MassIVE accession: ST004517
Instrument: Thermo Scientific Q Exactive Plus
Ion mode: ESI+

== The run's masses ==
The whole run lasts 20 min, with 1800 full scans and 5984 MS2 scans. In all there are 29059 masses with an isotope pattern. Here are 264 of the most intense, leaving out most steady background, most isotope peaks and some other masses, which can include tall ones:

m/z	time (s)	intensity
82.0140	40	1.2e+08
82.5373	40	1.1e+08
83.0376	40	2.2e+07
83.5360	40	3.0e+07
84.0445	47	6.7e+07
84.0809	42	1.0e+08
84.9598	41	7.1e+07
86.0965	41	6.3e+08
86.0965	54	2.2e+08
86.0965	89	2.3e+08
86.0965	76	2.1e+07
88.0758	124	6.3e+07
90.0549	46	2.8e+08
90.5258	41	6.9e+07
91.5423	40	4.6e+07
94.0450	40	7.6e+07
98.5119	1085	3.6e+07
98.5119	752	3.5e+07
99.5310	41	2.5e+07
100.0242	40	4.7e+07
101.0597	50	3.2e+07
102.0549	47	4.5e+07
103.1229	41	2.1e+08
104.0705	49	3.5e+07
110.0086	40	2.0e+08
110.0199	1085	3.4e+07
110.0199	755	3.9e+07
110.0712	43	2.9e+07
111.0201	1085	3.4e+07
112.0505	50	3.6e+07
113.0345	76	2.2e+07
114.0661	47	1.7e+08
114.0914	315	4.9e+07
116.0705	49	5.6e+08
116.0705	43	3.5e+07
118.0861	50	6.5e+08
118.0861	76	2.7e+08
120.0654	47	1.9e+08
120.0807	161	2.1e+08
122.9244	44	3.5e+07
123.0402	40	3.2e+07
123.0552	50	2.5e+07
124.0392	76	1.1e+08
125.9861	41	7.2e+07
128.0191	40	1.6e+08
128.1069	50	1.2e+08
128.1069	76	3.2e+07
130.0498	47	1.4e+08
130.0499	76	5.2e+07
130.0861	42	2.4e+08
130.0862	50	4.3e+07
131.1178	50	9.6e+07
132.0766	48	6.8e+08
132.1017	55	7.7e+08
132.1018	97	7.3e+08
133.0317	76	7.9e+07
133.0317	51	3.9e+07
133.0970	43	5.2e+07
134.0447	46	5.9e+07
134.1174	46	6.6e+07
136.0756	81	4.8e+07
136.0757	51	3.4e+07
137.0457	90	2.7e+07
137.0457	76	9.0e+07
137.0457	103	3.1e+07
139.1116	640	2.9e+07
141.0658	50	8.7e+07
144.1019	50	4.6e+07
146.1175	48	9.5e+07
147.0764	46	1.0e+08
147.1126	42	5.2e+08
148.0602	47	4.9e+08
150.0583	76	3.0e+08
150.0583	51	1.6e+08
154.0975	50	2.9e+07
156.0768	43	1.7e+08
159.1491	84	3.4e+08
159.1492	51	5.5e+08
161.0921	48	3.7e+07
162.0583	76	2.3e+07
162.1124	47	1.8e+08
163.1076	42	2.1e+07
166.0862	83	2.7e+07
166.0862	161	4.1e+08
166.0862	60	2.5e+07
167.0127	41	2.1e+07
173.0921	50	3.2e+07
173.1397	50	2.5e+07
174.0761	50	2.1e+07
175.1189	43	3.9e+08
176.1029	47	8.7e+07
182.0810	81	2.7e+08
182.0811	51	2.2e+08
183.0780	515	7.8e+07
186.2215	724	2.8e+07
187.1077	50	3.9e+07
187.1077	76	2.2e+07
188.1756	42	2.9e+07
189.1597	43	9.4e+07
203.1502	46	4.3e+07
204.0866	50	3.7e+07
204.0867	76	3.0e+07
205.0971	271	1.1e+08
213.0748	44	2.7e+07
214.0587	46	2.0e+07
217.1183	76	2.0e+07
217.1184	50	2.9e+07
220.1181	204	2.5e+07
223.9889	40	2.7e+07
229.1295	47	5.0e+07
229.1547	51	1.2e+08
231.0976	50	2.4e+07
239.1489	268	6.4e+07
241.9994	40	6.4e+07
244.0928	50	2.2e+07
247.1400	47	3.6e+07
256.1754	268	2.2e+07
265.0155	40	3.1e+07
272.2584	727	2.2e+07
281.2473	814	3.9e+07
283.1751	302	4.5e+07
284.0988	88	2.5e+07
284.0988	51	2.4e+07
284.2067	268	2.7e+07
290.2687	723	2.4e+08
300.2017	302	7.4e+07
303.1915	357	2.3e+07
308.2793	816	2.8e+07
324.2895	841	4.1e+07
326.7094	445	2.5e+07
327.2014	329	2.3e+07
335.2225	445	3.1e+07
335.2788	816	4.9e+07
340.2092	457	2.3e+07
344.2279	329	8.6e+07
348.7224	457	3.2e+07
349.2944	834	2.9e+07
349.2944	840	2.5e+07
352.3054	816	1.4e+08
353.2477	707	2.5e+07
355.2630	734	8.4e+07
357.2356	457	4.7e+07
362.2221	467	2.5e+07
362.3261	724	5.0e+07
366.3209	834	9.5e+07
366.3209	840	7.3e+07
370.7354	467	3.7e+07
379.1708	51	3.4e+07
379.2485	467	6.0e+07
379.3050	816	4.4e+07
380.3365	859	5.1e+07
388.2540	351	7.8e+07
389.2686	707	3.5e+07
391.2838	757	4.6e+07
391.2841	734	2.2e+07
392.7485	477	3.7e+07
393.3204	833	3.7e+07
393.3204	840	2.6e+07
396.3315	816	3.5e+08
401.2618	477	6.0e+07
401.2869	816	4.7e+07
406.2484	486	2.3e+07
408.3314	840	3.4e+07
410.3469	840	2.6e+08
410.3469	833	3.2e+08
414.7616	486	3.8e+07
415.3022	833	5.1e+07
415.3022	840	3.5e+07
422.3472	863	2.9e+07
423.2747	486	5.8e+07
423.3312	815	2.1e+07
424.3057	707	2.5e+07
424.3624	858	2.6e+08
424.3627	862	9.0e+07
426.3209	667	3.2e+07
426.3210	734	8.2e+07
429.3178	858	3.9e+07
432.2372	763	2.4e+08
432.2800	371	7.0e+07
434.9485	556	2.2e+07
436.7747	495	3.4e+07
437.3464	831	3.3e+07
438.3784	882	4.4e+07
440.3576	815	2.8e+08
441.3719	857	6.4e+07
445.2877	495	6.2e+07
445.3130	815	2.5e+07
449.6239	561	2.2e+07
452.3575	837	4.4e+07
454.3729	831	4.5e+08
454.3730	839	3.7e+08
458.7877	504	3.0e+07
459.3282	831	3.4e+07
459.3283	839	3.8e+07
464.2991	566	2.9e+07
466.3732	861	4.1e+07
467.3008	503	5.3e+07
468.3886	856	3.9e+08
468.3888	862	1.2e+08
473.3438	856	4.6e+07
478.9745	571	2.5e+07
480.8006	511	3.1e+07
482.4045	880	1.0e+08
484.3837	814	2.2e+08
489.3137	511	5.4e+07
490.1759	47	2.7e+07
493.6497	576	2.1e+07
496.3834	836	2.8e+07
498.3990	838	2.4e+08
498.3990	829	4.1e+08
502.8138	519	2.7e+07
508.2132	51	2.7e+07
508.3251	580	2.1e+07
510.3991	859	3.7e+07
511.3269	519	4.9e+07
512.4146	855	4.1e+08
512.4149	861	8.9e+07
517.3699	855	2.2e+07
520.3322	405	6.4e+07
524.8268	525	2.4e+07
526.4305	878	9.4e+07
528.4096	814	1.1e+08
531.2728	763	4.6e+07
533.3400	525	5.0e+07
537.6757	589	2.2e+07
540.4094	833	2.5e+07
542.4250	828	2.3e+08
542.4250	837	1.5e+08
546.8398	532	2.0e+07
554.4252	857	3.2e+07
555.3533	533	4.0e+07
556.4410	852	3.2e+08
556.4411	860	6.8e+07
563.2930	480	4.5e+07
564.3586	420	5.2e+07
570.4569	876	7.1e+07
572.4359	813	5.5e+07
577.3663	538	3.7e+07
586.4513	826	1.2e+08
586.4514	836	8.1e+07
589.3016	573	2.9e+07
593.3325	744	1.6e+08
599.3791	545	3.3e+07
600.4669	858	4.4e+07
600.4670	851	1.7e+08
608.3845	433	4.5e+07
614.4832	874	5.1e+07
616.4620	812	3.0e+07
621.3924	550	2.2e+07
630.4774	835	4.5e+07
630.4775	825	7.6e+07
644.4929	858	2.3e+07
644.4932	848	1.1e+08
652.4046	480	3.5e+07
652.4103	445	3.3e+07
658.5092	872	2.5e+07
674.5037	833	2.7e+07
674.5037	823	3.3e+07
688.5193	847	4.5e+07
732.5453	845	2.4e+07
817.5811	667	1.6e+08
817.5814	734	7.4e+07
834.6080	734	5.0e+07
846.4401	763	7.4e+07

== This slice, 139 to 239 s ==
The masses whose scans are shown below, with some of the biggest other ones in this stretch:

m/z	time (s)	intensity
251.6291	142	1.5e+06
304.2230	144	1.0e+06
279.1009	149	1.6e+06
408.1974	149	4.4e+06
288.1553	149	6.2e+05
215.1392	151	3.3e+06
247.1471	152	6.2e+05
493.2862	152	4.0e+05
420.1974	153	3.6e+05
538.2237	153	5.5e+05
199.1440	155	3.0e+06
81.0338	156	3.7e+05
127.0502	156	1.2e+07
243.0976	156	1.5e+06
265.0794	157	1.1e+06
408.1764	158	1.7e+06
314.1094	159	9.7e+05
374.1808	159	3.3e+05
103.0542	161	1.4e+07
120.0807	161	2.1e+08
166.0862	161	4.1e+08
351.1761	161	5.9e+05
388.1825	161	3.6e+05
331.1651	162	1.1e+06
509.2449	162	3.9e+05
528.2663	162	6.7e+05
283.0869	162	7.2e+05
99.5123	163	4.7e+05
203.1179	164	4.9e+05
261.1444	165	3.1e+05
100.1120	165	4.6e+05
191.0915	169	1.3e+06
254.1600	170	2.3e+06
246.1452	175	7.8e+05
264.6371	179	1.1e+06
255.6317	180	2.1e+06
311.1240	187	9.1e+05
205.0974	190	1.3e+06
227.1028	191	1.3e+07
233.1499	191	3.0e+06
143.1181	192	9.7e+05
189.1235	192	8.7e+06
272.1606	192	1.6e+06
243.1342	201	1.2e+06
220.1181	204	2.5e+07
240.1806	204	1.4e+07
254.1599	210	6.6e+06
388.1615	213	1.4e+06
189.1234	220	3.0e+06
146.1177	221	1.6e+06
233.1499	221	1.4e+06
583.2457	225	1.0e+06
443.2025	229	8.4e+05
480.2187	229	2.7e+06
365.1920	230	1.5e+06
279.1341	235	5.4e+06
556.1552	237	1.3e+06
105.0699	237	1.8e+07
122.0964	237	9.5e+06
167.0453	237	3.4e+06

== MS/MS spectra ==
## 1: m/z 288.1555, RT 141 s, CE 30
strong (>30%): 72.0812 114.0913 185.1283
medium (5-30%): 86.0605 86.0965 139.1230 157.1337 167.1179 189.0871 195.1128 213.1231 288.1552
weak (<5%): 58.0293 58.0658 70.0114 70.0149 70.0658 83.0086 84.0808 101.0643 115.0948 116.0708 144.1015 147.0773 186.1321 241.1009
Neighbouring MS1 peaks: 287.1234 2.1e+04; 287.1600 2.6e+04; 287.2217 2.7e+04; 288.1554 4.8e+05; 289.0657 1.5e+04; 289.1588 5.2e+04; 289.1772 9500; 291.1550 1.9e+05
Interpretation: Ion C12H22N3O5+, likely [M+H]+ of C12H21N3O5; structure open.
Fragment ions: 72.0812 C4H10N+; 86.0605 C4H8NO+; 86.0965 C5H12N+; 114.0913 C6H12NO+; 139.1230 C8H15N2+; 157.1337 C8H17N2O+; 167.1179 C9H15N2O+; 185.1283 C9H17N2O2+; 189.0871 C7H13N2O4+ loss of C5H9NO; 195.1128 C10H15N2O2+ loss of C2H7NO3; 213.1231 C10H17N2O3+ loss of C2H5NO2; 288.1552 precursor

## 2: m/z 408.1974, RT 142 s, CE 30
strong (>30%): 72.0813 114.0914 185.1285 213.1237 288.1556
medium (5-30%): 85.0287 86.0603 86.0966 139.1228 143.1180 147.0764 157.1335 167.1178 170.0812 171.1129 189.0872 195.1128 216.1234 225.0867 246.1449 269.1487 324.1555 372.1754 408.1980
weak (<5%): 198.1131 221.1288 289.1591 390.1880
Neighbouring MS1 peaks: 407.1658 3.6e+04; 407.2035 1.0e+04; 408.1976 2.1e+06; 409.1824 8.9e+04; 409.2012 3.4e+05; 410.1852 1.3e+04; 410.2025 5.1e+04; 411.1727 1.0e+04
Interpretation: Ion C16H30N3O9+, likely [M+H]+ of C16H29N3O9; structure open.
Fragment ions: 72.0813 C4H10N+; 85.0287 C4H5O2+; 86.0603 C4H8NO+; 86.0966 C5H12N+; 114.0914 C6H12NO+; 139.1228 C8H15N2+; 143.1180 C7H15N2O+; 147.0764 C5H11N2O3+; 157.1335 C8H17N2O+; 167.1178 C9H15N2O+; 170.0812 C8H12NO3+; 171.1129 C8H15N2O2+; 185.1285 C9H17N2O2+; 189.0872 C7H13N2O4+; 195.1128 C10H15N2O2+; 198.1131 C10H16NO3+; 213.1237 C10H17N2O3+; 216.1234 C10H18NO4+; 221.1288 C12H17N2O2+; 246.1449 C10H20N3O4+; 269.1487 C13H21N2O4+; 288.1556 C12H22N3O5+; 324.1555 C15H22N3O5+; 372.1754 C16H26N3O7+ loss of 2 H2O; 390.1880 C16H28N3O8+ loss of H2O; 408.1980 precursor

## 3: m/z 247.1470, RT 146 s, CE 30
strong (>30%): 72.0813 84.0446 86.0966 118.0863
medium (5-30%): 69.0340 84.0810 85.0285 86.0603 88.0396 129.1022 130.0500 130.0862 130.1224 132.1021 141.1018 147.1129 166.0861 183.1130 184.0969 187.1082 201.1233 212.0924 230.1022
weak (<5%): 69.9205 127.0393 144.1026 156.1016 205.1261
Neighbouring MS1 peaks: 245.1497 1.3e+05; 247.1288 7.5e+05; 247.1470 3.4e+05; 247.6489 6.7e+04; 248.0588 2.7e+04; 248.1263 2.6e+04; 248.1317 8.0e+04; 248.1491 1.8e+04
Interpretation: Ranked ion formulas (unconfirmed): C11H23N2O2S+ 0.31. By mass alone: 147.1129 C6H15N2O2+, 132.1021 C6H14NO2+, 130.1224 C7H16NO+, 130.0862 C6H12NO2+, 129.1022 C6H13N2O+, 118.0863 C5H12NO2+, 88.0396 C3H6NO2+, 86.0966 C5H12N+, 86.0603 C4H8NO+, 85.0285 C4H5O2+, 84.0810 C5H10N+, 84.0446 C4H6NO+, 72.0813 C4H10N+, 69.0340 C4H5O+. The spectrum may be mixed.

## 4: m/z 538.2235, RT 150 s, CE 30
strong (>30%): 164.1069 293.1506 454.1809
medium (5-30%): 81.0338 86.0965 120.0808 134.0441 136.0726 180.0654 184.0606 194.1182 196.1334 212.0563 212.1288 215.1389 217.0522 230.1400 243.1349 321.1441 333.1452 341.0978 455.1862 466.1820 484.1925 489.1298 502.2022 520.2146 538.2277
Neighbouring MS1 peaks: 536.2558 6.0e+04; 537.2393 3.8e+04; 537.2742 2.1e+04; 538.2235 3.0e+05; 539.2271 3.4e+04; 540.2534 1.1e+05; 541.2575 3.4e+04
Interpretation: Neutral losses: H2O to 520.2146, 2 H2O to 502.2022, 3 H2O to 484.1925. By mass alone: 164.1069 C10H14NO+, 120.0808 C8H10N+, 86.0965 C5H12N+, 81.0338 C5H5O+.

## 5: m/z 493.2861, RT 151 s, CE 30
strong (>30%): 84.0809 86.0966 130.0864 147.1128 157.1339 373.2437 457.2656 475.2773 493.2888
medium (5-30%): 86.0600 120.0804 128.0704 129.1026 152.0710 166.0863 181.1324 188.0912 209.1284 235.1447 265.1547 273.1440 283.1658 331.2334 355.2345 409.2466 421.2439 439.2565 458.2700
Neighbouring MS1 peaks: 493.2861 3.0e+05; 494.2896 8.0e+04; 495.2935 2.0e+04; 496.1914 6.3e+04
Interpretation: Ranked ion formulas (unconfirmed): C21H41N4O9+ 0.66. If right, neutral C21H40N4O9, [M+H]+. If C21H41N4O9+: assigned ions: 475.2773 C21H39N4O8+, 457.2656 C21H37N4O7+, 439.2565 C21H35N4O6+, 373.2437 C17H33N4O5+, 355.2345 C17H31N4O4+, 331.2334 C15H31N4O4+, 283.1658 C14H23N2O4+, 273.1440 C12H21N2O5+, 265.1547 C14H21N2O3+, 235.1447 C13H19N2O2+, 209.1284 C11H17N2O2+, 188.0912 C8H14NO4+, 166.0863 C9H12NO2+, 157.1339 C8H17N2O+, 152.0710 C8H10NO2+, 147.1128 C6H15N2O2+, 130.0864 C6H12NO2+, 129.1026 C6H13N2O+, 128.0704 C6H10NO2+, 120.0804 C8H10N+, 86.0966 C5H12N+, 86.0600 C4H8NO+, 84.0809 C5H10N+. Neutral losses: 2 H2O to 457.2656, C6H10O5 to 331.2334.

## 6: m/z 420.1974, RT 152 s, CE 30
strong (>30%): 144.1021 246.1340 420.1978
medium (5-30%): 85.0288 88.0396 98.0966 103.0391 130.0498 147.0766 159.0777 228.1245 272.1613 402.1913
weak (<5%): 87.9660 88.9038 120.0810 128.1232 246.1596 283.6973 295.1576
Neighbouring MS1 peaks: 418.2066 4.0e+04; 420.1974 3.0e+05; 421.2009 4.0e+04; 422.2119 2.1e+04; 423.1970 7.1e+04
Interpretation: Ranked ion formulas (unconfirmed): C17H30N3O9+ 0.72. If right, neutral C17H29N3O9, [M+H]+. If C17H30N3O9+: assigned product ions: 272.1613 C12H22N3O4+, 246.1596 C14H20N3O+, 246.1340 C11H20NO5+, 147.0766 C5H11N2O3+, 144.1021 C7H14NO2+, 130.0498 C5H8NO3+, 120.0810 C8H10N+, 103.0391 C4H7O3+, 98.0966 C6H12N+, 88.0396 C3H6NO2+, 85.0288 C4H5O2+.

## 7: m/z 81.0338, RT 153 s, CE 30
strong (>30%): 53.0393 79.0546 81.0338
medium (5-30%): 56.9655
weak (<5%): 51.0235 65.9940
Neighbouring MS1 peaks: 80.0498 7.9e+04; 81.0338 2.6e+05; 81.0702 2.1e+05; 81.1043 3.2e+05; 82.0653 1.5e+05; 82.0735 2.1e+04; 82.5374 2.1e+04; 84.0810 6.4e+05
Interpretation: The ion is C5H5O+. May be an in-source fragment.
Fragment ions: 51.0235 C4H3+ loss of CH2O; 53.0393 C4H5+ loss of CO; 81.0338 precursor

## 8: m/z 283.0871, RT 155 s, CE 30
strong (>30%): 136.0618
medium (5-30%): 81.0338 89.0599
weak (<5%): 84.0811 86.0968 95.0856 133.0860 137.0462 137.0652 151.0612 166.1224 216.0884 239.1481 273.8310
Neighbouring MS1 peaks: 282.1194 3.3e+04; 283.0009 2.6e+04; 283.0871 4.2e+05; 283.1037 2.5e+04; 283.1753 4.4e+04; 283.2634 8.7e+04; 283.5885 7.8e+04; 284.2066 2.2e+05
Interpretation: By mass alone: 81.0338 C5H5O+.

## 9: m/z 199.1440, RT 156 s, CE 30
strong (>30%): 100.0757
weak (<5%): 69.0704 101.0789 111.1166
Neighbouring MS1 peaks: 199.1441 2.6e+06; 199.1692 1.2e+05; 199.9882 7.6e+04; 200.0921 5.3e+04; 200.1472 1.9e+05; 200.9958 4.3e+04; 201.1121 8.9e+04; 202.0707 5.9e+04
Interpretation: The ion is C10H19N2O2+.
Fragment ions: 100.0757 C5H10NO+ loss of C5H9NO

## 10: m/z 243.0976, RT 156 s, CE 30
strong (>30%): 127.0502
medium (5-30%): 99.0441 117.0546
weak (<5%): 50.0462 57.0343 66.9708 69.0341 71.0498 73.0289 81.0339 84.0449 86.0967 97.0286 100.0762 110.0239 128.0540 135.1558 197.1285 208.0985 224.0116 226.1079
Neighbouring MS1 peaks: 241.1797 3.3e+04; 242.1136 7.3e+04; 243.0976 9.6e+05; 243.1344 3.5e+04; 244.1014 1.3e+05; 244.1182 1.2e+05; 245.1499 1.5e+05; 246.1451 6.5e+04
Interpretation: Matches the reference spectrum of Thymidine. Formula C10H14N2O5, ion [M+H]+, structure OCC1OC(n2cc(C)c(O)nc2=O)CC1O.
Fragment ions: 69.0341 C4H5O+; 71.0498 C4H7O+; 73.0289 C3H5O2+; 81.0339 C5H5O+; 99.0441 C5H7O2+; 110.0239 C5H4NO2+; 117.0546 C5H9O3+ (*C1CC(O)C(CO)O1); 127.0502 C5H7N2O2+ (*n1cc(C)c(O)nc1=O)

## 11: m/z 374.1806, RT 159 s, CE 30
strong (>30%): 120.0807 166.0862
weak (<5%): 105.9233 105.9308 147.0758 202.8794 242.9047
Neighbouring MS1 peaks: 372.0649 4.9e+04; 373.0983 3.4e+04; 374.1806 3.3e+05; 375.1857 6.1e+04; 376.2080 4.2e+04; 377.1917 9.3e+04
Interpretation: Tentative composition C17H28NO8+.
Fragment ions: 120.0807 C8H10N+; 166.0862 C9H12NO2+

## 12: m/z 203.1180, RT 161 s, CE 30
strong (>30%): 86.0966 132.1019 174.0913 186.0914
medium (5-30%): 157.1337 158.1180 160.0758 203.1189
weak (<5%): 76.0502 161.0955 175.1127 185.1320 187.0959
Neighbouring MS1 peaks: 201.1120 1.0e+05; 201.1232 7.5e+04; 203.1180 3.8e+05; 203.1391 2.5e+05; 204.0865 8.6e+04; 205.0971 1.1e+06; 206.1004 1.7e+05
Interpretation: Ion C12H15N2O+, likely [M+H]+ of C12H14N2O; structure open.
Ranked candidates for C12H14N2O [M+H]+: Tetrahydroharmol, CC1NCCc2c1[nH]c1cc(O)ccc21 (35%); 1-methyl-2,3,4,9-tetrahydro-1H-pyrido[3,4-b]indol-6-ol, CC1NCCc2c1[nH]c1ccc(O)cc21 (9%); 1,2,3,4,5,6-hexahydroazepino[4,5-b]indol-8-ol, Oc1ccc2c3c([nH]c2c1)CCNCC3 (8%); 1-methyl-2,3,4,9-tetrahydro-1H-pyrido[3,4-b]indol-5-ol, CC1NCCc2c1[nH]c1cccc(O)c21 (5%); other (43%)
Fragment ions: 160.0758 C10H10NO+ loss of C2H5N; 174.0913 C11H12NO+ loss of CH3N; 186.0914 C12H12NO+ loss of NH3; 203.1189 precursor

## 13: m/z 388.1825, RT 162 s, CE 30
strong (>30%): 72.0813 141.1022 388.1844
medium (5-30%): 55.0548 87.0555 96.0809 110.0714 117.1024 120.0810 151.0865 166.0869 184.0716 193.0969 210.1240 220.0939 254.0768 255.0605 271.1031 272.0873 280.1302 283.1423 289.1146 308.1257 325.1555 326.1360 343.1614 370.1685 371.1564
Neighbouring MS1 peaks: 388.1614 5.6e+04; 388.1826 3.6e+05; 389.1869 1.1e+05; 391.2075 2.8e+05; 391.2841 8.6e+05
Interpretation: Ion C15H26N5O7+, likely [M+H]+ of C15H25N5O7; structure open.
Fragment ions: 55.0548 C4H7+; 72.0813 C4H10N+; 87.0555 C3H7N2O+; 96.0809 C6H10N+; 110.0714 C5H8N3+; 117.1024 C5H13N2O+; 120.0810 C8H10N+; 141.1022 C7H13N2O+; 151.0865 C8H11N2O+; 166.0869 C9H12NO2+; 184.0716 C7H10N3O3+; 193.0969 C10H13N2O2+; 210.1240 C10H16N3O2+; 254.0768 C10H12N3O5+; 255.0605 C10H11N2O6+; 271.1031 C10H15N4O5+; 272.0873 C10H14N3O6+; 280.1302 C13H18N3O4+; 289.1146 C10H17N4O6+ loss of C5H9NO; 326.1360 C14H20N3O6+ loss of CH6N2O; 343.1614 C14H23N4O6+ loss of CH3NO; 371.1564 C15H23N4O7+ loss of NH3; 388.1844 precursor

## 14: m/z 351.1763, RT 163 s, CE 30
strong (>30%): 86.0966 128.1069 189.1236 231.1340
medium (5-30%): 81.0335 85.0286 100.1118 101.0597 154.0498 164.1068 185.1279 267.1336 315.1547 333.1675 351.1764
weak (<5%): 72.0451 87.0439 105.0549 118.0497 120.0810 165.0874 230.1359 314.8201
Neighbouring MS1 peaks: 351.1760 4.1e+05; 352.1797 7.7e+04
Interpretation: Ion C14H27N2O8+, likely [M+H]+ of C14H26N2O8; structure open. Class: Carboxylic acids and derivatives.
Fragment ions: 72.0451 C3H6NO+; 81.0335 C5H5O+; 85.0286 C4H5O2+; 86.0966 C5H12N+; 87.0439 C4H7O2+; 100.1118 C6H14N+; 101.0597 C5H9O2+; 118.0497 C4H8NO3+; 120.0810 C8H10N+; 128.1069 C7H14NO+; 154.0498 C7H8NO3+; 164.1068 C10H14NO+; 185.1279 C9H17N2O2+; 189.1236 C8H17N2O3+; 231.1340 C10H19N2O4+; 267.1336 C13H19N2O4+; 315.1547 C14H23N2O6+ loss of 2 H2O; 351.1764 precursor

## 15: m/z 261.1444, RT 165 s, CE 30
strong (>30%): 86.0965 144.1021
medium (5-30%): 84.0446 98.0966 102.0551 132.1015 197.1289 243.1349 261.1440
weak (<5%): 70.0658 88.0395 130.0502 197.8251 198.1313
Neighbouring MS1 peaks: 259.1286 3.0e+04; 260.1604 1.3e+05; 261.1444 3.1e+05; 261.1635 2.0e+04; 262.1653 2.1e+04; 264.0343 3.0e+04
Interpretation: Ion C11H21N2O5+, likely [M+H]+ of C11H20N2O5; structure open. Class: Carboxylic acids and derivatives.
Fragment ions: 84.0446 C4H6NO+; 86.0965 C5H12N+; 88.0395 C3H6NO2+; 98.0966 C6H12N+; 102.0551 C4H8NO2+; 130.0502 C5H8NO3+; 132.1015 C6H14NO2+; 144.1021 C7H14NO2+; 197.1289 C10H17N2O2+ loss of CH2O2 + H2O; 243.1349 C11H19N2O4+ loss of H2O; 261.1440 precursor

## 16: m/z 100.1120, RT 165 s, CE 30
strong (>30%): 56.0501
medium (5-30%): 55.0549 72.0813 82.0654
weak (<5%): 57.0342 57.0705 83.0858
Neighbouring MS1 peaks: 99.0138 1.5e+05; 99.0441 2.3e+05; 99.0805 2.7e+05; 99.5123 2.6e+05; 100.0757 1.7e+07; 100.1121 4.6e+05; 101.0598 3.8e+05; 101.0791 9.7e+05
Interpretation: Ion C6H14N+, likely [M+H]+ of C6H13N; structure open.
Ranked candidates for C6H13N [M+H]+: Cyclohexylamine, NC1CCCCC1 (21%); 4-Methylpiperidine, CC1CCNCC1 (8%); Hexamethyleneimine, C1CCCNCC1 (3%); other (68%)
Fragment ions: 55.0549 C4H7+ loss of C2H7N; 56.0501 C3H6N+ loss of C3H8; 72.0813 C4H10N+ loss of C2H4

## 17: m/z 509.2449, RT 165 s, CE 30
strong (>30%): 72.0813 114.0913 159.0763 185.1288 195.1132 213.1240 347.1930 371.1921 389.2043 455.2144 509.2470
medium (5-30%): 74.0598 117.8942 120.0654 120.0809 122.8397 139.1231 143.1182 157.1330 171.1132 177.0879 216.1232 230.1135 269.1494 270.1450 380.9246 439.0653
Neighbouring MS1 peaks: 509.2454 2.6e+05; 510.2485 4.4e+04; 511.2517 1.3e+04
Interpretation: Ranked ion formulas (unconfirmed): C20H37N4O11+ 0.32. Neutral losses: 3 H2O to 455.2144, C6H10O5 to 347.1930. By mass alone: 171.1132 C8H15N2O2+, 159.0763 C6H11N2O3+, 143.1182 C7H15N2O+, 139.1231 C8H15N2+, 120.0809 C8H10N+, 120.0654 C4H10NO3+, 114.0913 C6H12NO+, 74.0598 C3H8NO+, 72.0813 C4H10N+.

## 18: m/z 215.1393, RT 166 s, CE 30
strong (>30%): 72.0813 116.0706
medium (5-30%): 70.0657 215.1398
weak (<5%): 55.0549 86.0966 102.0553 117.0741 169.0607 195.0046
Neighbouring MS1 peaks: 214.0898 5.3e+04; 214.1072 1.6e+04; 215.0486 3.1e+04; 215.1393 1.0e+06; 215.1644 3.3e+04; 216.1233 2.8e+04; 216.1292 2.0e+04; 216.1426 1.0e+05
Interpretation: [M+H]+ of Valylproline (C10H18N2O3); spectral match. CC(C)C(N)C(=O)N1CCCC1C(=O)O Stereochemistry is not determined.
Fragment ions: 55.0549 C4H7+; 70.0657 C4H8N+ pyrrolinium (proline/pyrrolidine immonium); 72.0813 C4H10N+ valine immonium; 86.0966 C5H12N+; 116.0706 C5H10NO2+ (*N1CCCC1C(=O)O); 215.1398 precursor

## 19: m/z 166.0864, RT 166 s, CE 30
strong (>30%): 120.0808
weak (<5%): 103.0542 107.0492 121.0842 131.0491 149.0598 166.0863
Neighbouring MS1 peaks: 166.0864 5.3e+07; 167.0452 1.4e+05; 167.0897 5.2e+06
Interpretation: [M+H]+ of Phenylalanine (C9H11NO2); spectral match. NC(Cc1ccccc1)C(=O)O Isomers are not excluded.
Fragment ions: 103.0542 C8H7+ loss of CH5NO2; 107.0492 C7H7O+ loss of C2H5NO; 120.0808 C8H10N+ loss of CH2O2; 131.0491 C9H7O+ loss of H2O + NH3; 149.0598 C9H9O2+ loss of NH3; 166.0863 precursor

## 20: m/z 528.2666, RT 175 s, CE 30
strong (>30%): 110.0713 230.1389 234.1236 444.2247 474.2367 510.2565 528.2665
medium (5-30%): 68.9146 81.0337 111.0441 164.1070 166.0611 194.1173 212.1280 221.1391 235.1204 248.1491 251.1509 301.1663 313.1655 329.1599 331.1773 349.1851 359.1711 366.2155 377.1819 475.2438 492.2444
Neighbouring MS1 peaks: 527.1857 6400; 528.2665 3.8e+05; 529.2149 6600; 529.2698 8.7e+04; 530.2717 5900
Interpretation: Ion C23H38N5O9+, likely [M+H]+ of C23H37N5O9; structure open.
Ranked candidates for C23H37N5O9 [M+H]+: CC(C)CC(NCC(=O)C(O)C(O)C(O)CO)C(=O)NC(Cc1cnc[nH]1)C(=O)N1CCCC1C(=O)O (in silico) (17%); CCC(C)C(NCC(=O)C(O)C(O)C(O)CO)C(=O)NC(Cc1cnc[nH]1)C(=O)N1CCCC1C(=O)O (in silico) (3%); other (80%)
Fragment ions: 81.0337 C5H5O+; 110.0713 C5H8N3+; 111.0441 C6H7O2+; 164.1070 C10H14NO+; 166.0611 C7H8N3O2+; 194.1173 C11H16NO2+; 212.1280 C11H18NO3+; 230.1389 C11H20NO4+; 234.1236 C12H16N3O2+; 235.1204 C13H17NO3+•; 248.1491 C11H22NO5+; 251.1509 C12H19N4O2+; 301.1663 C16H21N4O2+; 313.1655 C16H25O6+; 329.1599 C16H25O7+; 331.1773 C17H23N4O3+; 349.1851 C16H29O8+; 359.1711 C17H27O8+; 366.2155 C19H30N2O5+•; 474.2367 C23H32N5O6+ loss of 3 H2O; 492.2444 C23H34N5O7+ loss of 2 H2O; 510.2565 C23H36N5O8+ loss of H2O; 528.2665 precursor

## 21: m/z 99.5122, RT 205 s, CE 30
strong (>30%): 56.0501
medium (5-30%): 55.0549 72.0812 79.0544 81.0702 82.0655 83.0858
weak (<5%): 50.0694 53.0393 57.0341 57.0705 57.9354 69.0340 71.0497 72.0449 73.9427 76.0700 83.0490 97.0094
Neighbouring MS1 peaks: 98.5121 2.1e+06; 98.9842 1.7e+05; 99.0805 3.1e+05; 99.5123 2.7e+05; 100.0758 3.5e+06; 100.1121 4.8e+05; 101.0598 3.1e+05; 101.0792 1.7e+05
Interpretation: Unknown. The spectrum may be mixed.

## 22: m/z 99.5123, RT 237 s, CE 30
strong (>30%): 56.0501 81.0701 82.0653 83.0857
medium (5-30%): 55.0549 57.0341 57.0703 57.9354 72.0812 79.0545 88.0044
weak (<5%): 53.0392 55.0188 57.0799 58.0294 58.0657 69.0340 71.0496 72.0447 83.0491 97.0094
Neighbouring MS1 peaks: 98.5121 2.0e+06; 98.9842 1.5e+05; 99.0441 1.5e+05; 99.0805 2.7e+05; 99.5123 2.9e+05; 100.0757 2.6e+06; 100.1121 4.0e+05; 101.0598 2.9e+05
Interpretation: No confident match or formula. The spectrum may be mixed.

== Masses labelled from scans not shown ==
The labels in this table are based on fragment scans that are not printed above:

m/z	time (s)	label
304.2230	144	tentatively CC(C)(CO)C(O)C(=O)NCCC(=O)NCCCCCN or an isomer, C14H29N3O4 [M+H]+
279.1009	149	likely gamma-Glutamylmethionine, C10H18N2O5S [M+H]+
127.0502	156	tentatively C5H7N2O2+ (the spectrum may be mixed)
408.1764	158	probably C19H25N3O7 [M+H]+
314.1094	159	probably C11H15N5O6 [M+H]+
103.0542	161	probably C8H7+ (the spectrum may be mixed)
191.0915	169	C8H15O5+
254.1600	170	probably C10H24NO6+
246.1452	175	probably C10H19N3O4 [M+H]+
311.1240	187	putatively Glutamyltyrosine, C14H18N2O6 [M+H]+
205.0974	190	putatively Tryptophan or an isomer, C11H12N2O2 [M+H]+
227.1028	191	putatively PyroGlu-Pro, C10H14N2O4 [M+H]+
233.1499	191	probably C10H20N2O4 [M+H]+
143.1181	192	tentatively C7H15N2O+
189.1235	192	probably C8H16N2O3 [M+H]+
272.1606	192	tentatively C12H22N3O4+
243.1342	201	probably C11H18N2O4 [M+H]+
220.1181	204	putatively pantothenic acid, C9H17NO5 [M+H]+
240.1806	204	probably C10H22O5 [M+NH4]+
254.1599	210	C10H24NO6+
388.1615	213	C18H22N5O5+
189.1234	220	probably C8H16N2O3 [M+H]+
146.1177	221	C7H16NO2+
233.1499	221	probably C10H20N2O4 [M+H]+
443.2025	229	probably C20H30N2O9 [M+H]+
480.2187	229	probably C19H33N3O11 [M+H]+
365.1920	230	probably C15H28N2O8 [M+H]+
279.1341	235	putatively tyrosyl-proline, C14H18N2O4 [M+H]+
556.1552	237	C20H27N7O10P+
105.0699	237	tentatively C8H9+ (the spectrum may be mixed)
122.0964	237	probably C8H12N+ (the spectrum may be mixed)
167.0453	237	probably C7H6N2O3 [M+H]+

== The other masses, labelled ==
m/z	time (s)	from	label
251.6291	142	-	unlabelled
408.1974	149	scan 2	probably C16H29N3O9 [M+H]+
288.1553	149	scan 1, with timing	C12H22N3O5+, probably an in-source fragment of the molecule that gives 408.1974 (C16H29N3O9)
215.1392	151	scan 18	putatively Valylproline, C10H18N2O3 [M+H]+
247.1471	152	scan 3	unlabelled
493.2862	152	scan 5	unlabelled
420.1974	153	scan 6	unlabelled
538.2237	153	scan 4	unlabelled
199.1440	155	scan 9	C10H19N2O2+
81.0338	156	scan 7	probably C5H5O+
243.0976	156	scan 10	putatively Thymidine, C10H14N2O5 [M+H]+
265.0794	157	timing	probably [M+Na]+ of the molecule that gives 243.0976 (putatively Thymidine)
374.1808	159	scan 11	tentatively C17H28NO8+
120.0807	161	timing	probably an in-source fragment of the molecule that gives 166.0862 (putatively Phenylalanine)
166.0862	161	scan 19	putatively Phenylalanine, C9H11NO2 [M+H]+
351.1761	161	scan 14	probably C14H26N2O8 [M+H]+
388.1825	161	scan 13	probably C15H25N5O7 [M+H]+
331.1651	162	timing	probably [2M+H]+ of the molecule that gives 166.0862 (putatively Phenylalanine)
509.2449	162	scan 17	unlabelled
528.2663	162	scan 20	probably C23H37N5O9 [M+H]+
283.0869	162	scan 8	unlabelled
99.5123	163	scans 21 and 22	unlabelled
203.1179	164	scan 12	probably C12H14N2O [M+H]+
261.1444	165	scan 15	probably C11H20N2O5 [M+H]+
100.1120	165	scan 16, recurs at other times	probably C6H13N [M+H]+ (perhaps background, or a peak's tail)
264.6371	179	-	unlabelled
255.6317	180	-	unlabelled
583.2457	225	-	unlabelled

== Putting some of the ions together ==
- At 149 s, 2 masses probably come from one molecule, C16H29N3O9: 408.1974 [M+H]+ and 288.1553 fragment.
- At 156 s, 2 masses probably come from one molecule, putatively Thymidine (C10H14N2O5): 243.0976 [M+H]+ and 265.0794 [M+Na]+.
- At 161 s, 3 masses probably come from one molecule, putatively Phenylalanine (C9H11NO2): 166.0862 [M+H]+, 331.1651 [2M+H]+ and 120.0807 fragment.